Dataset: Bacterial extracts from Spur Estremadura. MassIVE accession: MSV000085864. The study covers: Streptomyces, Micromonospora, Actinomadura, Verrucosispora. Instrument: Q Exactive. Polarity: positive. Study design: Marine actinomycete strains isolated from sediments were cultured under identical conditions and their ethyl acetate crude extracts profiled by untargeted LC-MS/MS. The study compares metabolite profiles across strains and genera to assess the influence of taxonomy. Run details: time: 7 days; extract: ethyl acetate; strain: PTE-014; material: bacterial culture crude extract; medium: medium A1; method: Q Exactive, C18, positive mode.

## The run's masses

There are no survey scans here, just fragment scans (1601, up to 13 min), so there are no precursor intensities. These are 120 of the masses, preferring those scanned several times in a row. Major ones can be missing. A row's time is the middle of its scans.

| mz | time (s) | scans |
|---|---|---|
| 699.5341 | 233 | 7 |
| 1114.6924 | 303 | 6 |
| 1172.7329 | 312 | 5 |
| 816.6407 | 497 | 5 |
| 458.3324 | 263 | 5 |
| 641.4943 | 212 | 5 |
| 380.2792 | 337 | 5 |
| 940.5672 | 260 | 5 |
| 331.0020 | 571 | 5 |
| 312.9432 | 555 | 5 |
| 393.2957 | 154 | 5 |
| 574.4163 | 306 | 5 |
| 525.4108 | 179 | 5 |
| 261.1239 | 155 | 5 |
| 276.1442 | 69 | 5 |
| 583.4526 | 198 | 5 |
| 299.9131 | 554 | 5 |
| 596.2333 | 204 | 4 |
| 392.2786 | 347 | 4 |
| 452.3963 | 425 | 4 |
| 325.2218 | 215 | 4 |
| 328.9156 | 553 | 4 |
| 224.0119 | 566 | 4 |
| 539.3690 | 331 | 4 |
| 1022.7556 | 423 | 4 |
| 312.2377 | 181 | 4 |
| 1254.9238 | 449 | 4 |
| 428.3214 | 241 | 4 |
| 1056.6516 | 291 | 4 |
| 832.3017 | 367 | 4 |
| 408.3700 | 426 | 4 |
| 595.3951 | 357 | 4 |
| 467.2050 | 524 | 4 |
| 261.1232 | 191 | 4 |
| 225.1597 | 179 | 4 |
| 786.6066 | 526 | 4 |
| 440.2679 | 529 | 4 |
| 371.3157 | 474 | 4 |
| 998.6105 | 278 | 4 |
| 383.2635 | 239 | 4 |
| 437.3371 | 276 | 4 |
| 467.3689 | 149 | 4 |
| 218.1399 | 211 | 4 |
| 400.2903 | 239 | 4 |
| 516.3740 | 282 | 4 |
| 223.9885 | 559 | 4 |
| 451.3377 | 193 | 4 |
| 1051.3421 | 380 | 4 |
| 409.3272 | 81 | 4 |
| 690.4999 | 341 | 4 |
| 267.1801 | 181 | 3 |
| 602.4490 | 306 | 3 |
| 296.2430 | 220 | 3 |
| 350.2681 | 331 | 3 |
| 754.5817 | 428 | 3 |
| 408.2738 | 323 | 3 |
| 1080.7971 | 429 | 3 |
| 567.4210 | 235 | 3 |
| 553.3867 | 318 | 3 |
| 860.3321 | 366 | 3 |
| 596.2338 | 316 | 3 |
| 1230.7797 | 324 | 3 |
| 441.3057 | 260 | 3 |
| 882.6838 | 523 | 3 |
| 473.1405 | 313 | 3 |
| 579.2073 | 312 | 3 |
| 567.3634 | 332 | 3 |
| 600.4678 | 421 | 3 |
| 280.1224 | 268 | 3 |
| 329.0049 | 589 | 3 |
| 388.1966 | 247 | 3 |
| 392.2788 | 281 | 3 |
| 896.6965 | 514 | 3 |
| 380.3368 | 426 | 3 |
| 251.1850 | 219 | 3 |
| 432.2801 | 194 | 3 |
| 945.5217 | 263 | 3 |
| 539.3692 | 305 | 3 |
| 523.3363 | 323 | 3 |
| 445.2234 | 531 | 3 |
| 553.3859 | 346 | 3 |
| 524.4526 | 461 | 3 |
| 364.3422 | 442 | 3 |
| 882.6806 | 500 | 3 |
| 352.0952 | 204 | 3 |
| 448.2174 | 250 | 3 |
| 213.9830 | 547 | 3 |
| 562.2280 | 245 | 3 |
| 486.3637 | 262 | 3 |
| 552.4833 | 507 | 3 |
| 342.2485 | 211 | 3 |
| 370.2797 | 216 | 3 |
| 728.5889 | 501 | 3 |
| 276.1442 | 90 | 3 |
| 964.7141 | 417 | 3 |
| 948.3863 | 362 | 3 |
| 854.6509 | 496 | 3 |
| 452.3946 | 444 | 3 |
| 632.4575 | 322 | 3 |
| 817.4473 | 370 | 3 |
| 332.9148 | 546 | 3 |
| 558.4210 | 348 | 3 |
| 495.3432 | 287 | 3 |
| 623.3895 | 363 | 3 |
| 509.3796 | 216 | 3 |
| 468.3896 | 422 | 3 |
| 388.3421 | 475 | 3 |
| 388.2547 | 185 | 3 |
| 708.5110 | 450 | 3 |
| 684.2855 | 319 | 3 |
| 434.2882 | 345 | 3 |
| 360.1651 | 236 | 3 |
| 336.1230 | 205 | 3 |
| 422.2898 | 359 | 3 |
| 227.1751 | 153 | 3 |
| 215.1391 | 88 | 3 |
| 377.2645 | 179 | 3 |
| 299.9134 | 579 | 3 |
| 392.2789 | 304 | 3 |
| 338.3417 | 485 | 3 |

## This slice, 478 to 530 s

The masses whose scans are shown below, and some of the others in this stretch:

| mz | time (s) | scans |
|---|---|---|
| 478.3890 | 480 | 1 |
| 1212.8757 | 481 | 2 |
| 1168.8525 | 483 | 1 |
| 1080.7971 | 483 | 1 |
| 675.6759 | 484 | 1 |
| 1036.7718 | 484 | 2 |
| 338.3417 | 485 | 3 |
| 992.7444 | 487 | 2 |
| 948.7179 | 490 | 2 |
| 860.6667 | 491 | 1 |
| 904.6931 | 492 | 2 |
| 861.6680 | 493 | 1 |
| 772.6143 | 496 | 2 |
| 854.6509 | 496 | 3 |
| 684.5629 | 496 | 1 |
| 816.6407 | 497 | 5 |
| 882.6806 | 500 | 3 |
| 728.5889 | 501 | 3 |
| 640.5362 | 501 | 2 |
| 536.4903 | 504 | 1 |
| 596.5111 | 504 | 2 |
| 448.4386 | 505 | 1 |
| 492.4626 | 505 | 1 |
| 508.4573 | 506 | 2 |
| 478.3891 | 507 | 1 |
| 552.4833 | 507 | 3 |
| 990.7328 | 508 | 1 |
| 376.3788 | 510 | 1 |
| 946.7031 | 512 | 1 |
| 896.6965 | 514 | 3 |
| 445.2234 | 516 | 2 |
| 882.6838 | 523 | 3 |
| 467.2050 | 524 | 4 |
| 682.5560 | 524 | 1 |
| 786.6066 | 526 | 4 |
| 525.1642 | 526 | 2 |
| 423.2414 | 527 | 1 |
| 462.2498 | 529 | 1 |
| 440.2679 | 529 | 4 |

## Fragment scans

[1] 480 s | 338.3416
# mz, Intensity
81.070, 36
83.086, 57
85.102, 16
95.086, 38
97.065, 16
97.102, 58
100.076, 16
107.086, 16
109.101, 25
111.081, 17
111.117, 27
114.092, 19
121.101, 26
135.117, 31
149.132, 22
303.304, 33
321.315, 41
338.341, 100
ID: Ion formula C22H44NO+; adduct and structure open. Likely class: Fatty Acyls.
Peaks:
  m/z 81.070 C6H9+
  m/z 83.086 C6H11+
  m/z 85.102 C6H13+
  m/z 95.086 C7H11+
  m/z 97.065 C6H9O+
  m/z 97.102 C7H13+
  m/z 100.076 C5H10NO+
  m/z 107.086 C8H11+
  m/z 109.101 C8H13+
  m/z 111.081 C7H11O+
  m/z 111.117 C8H15+
  m/z 114.092 C6H12NO+
  m/z 121.101 C9H13+
  m/z 135.117 C10H15+
  m/z 149.132 C11H17+
  m/z 303.304 C22H39+ (H2O + NH3 lost)
  m/z 321.315 C22H41O+ (NH3 lost)
  m/z 338.341 precursor

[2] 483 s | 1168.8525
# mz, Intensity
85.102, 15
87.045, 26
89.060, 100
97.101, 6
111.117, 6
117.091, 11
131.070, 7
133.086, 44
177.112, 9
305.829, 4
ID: [M+NH4]+ of C58H118O21; a weak lead is CCCCCCCCCCCCCCCCCCOCCOCCOCCOCCOCCOCCOCCOCCOCCOCCOCCOCCOCCOCCOCCOCCOCCOCCOCCOCCO or something close to it.
Peaks:
  m/z 85.102 C6H13+
  m/z 87.045 C4H7O2+
  m/z 89.060 C4H9O2+
  m/z 97.101 C7H13+
  m/z 111.117 C8H15+
  m/z 117.091 C6H13O2+
  m/z 131.070 C6H11O3+
  m/z 133.086 C6H13O3+
  m/z 177.112 C8H17O4+

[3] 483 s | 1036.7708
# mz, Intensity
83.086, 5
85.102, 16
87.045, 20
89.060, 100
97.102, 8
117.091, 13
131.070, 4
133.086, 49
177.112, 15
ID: C52H110NO18+; most likely C52H106O18 as [M+NH4]+. No structure assigned.
Possible structures for C52H106O18 [M+NH4]+ (probability):
  CCCCCCCCCCCCCCCCCCOCCOCCOCCOCCOCCOCCOCCOCCOCCOCCOCCOCCOCCOCCOCCOCCOCCO (0.48)
  something else (0.52)
Peaks:
  m/z 83.086 C6H11+
  m/z 85.102 C6H13+
  m/z 87.045 C4H7O2+
  m/z 89.060 C4H9O2+
  m/z 97.102 C7H13+
  m/z 117.091 C6H13O2+
  m/z 131.070 C6H11O3+
  m/z 133.086 C6H13O3+
  m/z 177.112 C8H17O4+

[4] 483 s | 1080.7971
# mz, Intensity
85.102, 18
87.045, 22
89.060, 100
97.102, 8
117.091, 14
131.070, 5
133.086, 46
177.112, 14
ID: C54H114NO19+; most likely C54H110O19 as [M+NH4]+. No structure assigned. Likely class: Organooxygen compounds.
Possible structures for C54H110O19 [M+NH4]+ (probability):
  CCCCCCCCCCCCCCCCCCOCCOCCOCCOCCOCCOCCOCCOCCOCCOCCOCCOCCOCCOCCOCCOCCOCCOCCO (0.48)
  something else (0.52)
Peaks:
  m/z 85.102 C6H13+
  m/z 87.045 C4H7O2+
  m/z 89.060 C4H9O2+
  m/z 97.102 C7H13+
  m/z 117.091 C6H13O2+
  m/z 131.070 C6H11O3+
  m/z 133.086 C6H13O3+
  m/z 177.112 C8H17O4+

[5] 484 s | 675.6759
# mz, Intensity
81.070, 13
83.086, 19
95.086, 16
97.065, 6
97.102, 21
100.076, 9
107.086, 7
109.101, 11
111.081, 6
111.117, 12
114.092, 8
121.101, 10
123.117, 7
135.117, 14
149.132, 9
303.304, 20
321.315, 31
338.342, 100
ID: Tentatively the lipid FA 22:1 amide (C22H43NO, [2M+H]+). This ion alone may not settle the call.
Peaks:
  m/z 81.070 C6H9+
  m/z 83.086 C6H11+
  m/z 95.086 C7H11+
  m/z 97.065 C6H9O+
  m/z 97.102 C7H13+
  m/z 100.076 C5H10NO+
  m/z 107.086 C8H11+
  m/z 109.101 C8H13+
  m/z 111.081 C7H11O+
  m/z 111.117 C8H15+
  m/z 114.092 C6H12NO+
  m/z 121.101 C9H13+
  m/z 123.117 C9H15+
  m/z 135.117 C10H15+
  m/z 149.132 C11H17+
  m/z 303.304 C22H39+
  m/z 321.315 C22H41O+
  m/z 338.342 C22H44NO+

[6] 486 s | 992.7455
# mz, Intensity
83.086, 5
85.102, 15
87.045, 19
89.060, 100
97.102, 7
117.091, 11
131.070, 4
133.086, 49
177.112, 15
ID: [M+NH4]+ of C50H102O17; a weak lead is CCCCCCCCCCCCCCCCCCOCCOCCOCCOCCOCCOCCOCCOCCOCCOCCOCCOCCOCCOCCOCCOCCO or something close to it.
Peaks:
  m/z 83.086 C6H11+
  m/z 85.102 C6H13+
  m/z 87.045 C4H7O2+
  m/z 89.060 C4H9O2+
  m/z 97.102 C7H13+
  m/z 117.091 C6H13O2+
  m/z 131.070 C6H11O3+
  m/z 133.086 C6H13O3+
  m/z 177.112 C8H17O4+

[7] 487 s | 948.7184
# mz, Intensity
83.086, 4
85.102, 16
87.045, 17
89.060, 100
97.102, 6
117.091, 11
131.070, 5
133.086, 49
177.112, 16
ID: C48H102NO16+; most likely C48H98O16 as [M+NH4]+. No structure assigned.
Possible structures for C48H98O16 [M+NH4]+ (probability):
  CCCCCCCCCCCCCCCCCCOCCOCCOCCOCCOCCOCCOCCOCCOCCOCCOCCOCCOCCOCCOCCO (0.48)
  something else (0.52)
Peaks:
  m/z 83.086 C6H11+
  m/z 85.102 C6H13+
  m/z 87.045 C4H7O2+
  m/z 89.060 C4H9O2+
  m/z 97.102 C7H13+
  m/z 117.091 C6H13O2+
  m/z 131.070 C6H11O3+
  m/z 133.086 C6H13O3+
  m/z 177.112 C8H17O4+

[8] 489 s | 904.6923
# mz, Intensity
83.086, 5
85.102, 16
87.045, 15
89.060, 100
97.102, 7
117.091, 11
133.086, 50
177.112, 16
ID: C46H98NO15+; most likely C46H94O15 as [M+NH4]+. No structure assigned. Likely class: Organooxygen compounds.
Possible structures for C46H94O15 [M+NH4]+ (probability):
  CCCCCCCCCCCCCCCCCCOCCOCCOCCOCCOCCOCCOCCOCCOCCOCCOCCOCCOCCOCCO (0.48)
  something else (0.52)
Peaks:
  m/z 83.086 C6H11+
  m/z 85.102 C6H13+
  m/z 87.045 C4H7O2+
  m/z 89.060 C4H9O2+
  m/z 97.102 C7H13+
  m/z 117.091 C6H13O2+
  m/z 133.086 C6H13O3+
  m/z 177.112 C8H17O4+

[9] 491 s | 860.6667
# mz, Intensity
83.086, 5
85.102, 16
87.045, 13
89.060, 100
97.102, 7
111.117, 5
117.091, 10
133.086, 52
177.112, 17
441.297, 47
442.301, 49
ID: Ion formula probably C44H94NO14+.
Peaks:
  m/z 83.086 C6H11+
  m/z 85.102 C6H13+
  m/z 87.045 C4H7O2+
  m/z 89.060 C4H9O2+
  m/z 97.102 C7H13+
  m/z 111.117 C8H15+
  m/z 117.091 C6H13O2+
  m/z 133.086 C6H13O3+
  m/z 177.112 C8H17O4+
  m/z 442.301 C20H44NO9+

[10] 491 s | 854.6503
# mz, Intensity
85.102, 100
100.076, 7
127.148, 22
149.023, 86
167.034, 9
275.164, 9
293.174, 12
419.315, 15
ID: [2M+NH4]+ of C26H42O4; a weak lead is Diisononyl phthalate, CC(C)CCCCCCOC(=O)c1ccccc1C(=O)OCCCCCCC(C)C or something close to it. This ion alone may not settle the call.
Peaks:
  m/z 85.102 C6H13+
  m/z 100.076 C5H10NO+
  m/z 127.148 C9H19+
  m/z 149.023 C8H5O3+
  m/z 167.034 C8H7O4+
  m/z 275.164 C17H23O3+
  m/z 293.174 C17H25O4+
  m/z 419.315 C26H43O4+

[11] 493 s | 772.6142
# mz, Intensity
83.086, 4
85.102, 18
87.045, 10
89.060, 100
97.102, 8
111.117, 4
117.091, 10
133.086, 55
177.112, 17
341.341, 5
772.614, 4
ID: [M+NH4]+ of C40H82O12; probably CCCCCCCCCCCCCCCCCCOCCOCCOCCOCCOCCOCCOCCOCCOCCOCCOCCO or a near isomer. Likely class: Organooxygen compounds.
Peaks:
  m/z 83.086 C6H11+
  m/z 85.102 C6H13+
  m/z 87.045 C4H7O2+
  m/z 89.060 C4H9O2+
  m/z 97.102 C7H13+
  m/z 111.117 C8H15+
  m/z 117.091 C6H13O2+
  m/z 133.086 C6H13O3+
  m/z 177.112 C8H17O4+
  m/z 341.341 C22H45O2+
  m/z 772.614 precursor

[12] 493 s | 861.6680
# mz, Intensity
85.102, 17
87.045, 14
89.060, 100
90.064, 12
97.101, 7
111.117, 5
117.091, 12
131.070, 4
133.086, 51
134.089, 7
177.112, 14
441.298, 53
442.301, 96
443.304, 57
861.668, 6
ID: Ion formula probably C44H94NO14+. The selected precursor is its M+1 isotope peak.

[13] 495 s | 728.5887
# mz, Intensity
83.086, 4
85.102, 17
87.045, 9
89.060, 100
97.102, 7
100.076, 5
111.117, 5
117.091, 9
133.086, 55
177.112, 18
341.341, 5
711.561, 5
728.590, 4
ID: [M+NH4]+ of C38H78O11; a weak lead is CCCCCCCCCCCCCCCCCCOCCOCCOCCOCCOCCOCCOCCOCCOCCOCCO or something close to it. Likely class: Organooxygen compounds.
Peaks:
  m/z 83.086 C6H11+
  m/z 85.102 C6H13+
  m/z 87.045 C4H7O2+
  m/z 97.102 C7H13+
  m/z 111.117 C8H15+
  m/z 117.091 C6H13O2+
  m/z 341.341 C22H45O2+
  m/z 711.561 C38H79O11+ (NH3 lost)
  m/z 728.590 precursor

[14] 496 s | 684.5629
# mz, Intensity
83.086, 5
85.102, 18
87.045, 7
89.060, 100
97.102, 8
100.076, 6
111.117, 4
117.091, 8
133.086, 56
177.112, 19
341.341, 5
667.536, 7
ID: Ion formula C36H78NO10+; adduct and structure open. Likely class: Organooxygen compounds.
Peaks:
  m/z 83.086 C6H11+
  m/z 85.102 C6H13+
  m/z 87.045 C4H7O2+
  m/z 97.102 C7H13+
  m/z 111.117 C8H15+
  m/z 117.091 C6H13O2+
  m/z 341.341 C22H45O2+
  m/z 667.536 C36H75O10+ (NH3 lost)

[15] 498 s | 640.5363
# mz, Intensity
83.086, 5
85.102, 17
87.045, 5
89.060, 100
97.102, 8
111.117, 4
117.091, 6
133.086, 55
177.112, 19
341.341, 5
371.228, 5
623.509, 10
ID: [M+NH4]+ of C34H70O9; a weak lead is CCCCCCCCCCCCCCCCCCOCCOCCOCCOCCOCCOCCOCCOCCO or something close to it. Likely class: Organooxygen compounds.
Peaks:
  m/z 83.086 C6H11+
  m/z 85.102 C6H13+
  m/z 87.045 C4H7O2+
  m/z 97.102 C7H13+
  m/z 111.117 C8H15+
  m/z 117.091 C6H13O2+
  m/z 341.341 C22H45O2+
  m/z 371.228 C16H35O9+
  m/z 623.509 C34H71O9+ (NH3 lost)

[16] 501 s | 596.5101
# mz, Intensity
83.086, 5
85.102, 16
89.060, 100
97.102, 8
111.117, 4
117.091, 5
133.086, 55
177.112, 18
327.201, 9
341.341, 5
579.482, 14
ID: [M+NH4]+ of C32H66O8; a weak lead is CCCCCCCCCCCCCCCCCCOCCOCCOCCOCCOCCOCCOCCO or something close to it. Likely class: Organooxygen compounds.
Peaks:
  m/z 83.086 C6H11+
  m/z 85.102 C6H13+
  m/z 97.102 C7H13+
  m/z 111.117 C8H15+
  m/z 117.091 C6H13O2+
  m/z 327.201 C14H31O8+
  m/z 579.482 C32H67O8+ (NH3 lost)

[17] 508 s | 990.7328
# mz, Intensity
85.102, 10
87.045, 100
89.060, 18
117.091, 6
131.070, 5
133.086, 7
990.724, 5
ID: Low-mass fragments fit 89.060 C4H9O2+, 87.045 C4H7O2+, 85.102 C6H13+. Often a marker: 89.060 (polyethylene glycol unit); isomers are possible.

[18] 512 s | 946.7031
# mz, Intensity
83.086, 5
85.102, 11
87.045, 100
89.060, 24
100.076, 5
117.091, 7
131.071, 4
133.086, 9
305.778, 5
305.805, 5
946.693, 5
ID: Low-mass fragments fit 89.060 C4H9O2+, 87.045 C4H7O2+, 85.102 C6H13+. Often a marker: 89.060 (polyethylene glycol unit); isomers are possible.

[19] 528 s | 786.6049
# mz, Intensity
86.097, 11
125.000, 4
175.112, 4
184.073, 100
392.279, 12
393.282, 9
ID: PC 36:2, C44H84NO8P, [M+H]+; phosphatidylcholine by its class-specific fragments.
Peaks:
  m/z 86.097 C5H12N+
  m/z 125.000 C2H6O4P+
  m/z 175.112 C12H15O+
  m/z 184.073 C5H15NO4P+
  m/z 392.279 C23H38NO4+
  m/z 393.282 C27H37O2+

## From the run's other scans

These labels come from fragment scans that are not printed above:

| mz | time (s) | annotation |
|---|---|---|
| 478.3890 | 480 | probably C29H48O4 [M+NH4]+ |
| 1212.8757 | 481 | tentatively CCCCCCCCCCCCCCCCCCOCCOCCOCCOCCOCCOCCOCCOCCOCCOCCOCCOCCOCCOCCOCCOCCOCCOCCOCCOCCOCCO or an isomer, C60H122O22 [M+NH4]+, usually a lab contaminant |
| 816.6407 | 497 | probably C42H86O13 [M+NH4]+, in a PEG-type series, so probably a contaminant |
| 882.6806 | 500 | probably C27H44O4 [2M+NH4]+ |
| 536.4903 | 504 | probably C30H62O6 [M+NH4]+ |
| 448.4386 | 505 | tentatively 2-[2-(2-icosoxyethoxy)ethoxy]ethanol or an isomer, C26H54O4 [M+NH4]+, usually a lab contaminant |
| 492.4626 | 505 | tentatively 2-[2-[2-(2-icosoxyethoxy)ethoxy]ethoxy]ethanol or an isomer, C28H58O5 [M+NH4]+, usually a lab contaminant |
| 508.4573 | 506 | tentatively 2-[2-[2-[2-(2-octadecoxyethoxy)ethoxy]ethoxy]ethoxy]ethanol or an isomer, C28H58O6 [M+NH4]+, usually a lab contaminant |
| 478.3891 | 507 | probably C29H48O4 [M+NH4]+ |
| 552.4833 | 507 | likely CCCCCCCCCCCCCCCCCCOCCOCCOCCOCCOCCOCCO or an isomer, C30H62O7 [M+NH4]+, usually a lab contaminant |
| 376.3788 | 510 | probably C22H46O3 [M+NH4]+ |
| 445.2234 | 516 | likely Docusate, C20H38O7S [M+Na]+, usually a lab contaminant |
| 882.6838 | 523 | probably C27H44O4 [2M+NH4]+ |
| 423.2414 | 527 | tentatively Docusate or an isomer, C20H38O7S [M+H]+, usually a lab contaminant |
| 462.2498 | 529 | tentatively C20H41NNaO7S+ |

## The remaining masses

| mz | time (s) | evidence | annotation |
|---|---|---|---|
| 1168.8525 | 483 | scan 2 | tentatively CCCCCCCCCCCCCCCCCCOCCOCCOCCOCCOCCOCCOCCOCCOCCOCCOCCOCCOCCOCCOCCOCCOCCOCCOCCOCCO or an isomer, C58H118O21 [M+NH4]+, usually a lab contaminant |
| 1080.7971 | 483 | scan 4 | probably C54H110O19 [M+NH4]+, in a PEG-type series, so probably a contaminant |
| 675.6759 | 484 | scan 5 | tentatively FA 22:1 amide, C22H43NO [2M+H]+, usually a lab contaminant |
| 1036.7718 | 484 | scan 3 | probably C52H106O18 [M+NH4]+, in a PEG-type series, so probably a contaminant |
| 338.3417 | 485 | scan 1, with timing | probably [M+H]+ of the molecule that gives 675.6759 (tentatively FA 22:1 amide), usually a lab contaminant |
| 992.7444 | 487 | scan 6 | tentatively CCCCCCCCCCCCCCCCCCOCCOCCOCCOCCOCCOCCOCCOCCOCCOCCOCCOCCOCCOCCOCCOCCO or an isomer, C50H102O17 [M+NH4]+, usually a lab contaminant |
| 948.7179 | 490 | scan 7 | probably C48H98O16 [M+NH4]+, in a PEG-type series, so probably a contaminant |
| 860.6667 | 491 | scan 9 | tentatively C44H94NO14+, in a PEG-type series, so probably a contaminant |
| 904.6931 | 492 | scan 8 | probably C46H94O15 [M+NH4]+, in a PEG-type series, so probably a contaminant |
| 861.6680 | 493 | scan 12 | perhaps an isotope peak of C44H94NO14+ |
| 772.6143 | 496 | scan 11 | likely CCCCCCCCCCCCCCCCCCOCCOCCOCCOCCOCCOCCOCCOCCOCCOCCOCCO or an isomer, C40H82O12 [M+NH4]+, usually a lab contaminant |
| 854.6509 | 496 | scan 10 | tentatively Diisononyl phthalate or an isomer, C26H42O4 [2M+NH4]+, usually a lab contaminant |
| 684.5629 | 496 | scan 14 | C36H78NO10+, in a PEG-type series, so probably a contaminant |
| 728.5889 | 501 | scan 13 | tentatively CCCCCCCCCCCCCCCCCCOCCOCCOCCOCCOCCOCCOCCOCCOCCOCCO or an isomer, C38H78O11 [M+NH4]+, usually a lab contaminant |
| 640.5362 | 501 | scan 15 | tentatively CCCCCCCCCCCCCCCCCCOCCOCCOCCOCCOCCOCCOCCOCCO or an isomer, C34H70O9 [M+NH4]+, usually a lab contaminant |
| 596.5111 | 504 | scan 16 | tentatively CCCCCCCCCCCCCCCCCCOCCOCCOCCOCCOCCOCCOCCO or an isomer, C32H66O8 [M+NH4]+, usually a lab contaminant |
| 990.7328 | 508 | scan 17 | unassigned |
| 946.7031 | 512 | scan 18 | unassigned |
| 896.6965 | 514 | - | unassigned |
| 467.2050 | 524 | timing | probably [M+2Na-H]+ of the molecule that gives 423.2414 (tentatively Docusate or an isomer), usually a lab contaminant |
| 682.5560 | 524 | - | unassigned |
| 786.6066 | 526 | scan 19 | PC 36:2, C44H84NO8P [M+H]+ |
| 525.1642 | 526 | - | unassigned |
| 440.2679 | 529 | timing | probably [M+NH4]+ of the molecule that gives 423.2414 (tentatively Docusate or an isomer), usually a lab contaminant |

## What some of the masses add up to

- At 484 s, 2 masses probably come from one molecule, tentatively FA 22:1 amide (C22H43NO), usually a lab contaminant: 675.6759 [2M+H]+ and 338.3417 [M+H]+.
- At 527 s, 3 masses probably come from one molecule, tentatively Docusate or an isomer (C20H38O7S), usually a lab contaminant: 423.2414 [M+H]+, 440.2679 [M+NH4]+ and 467.2050 [M+2Na-H]+.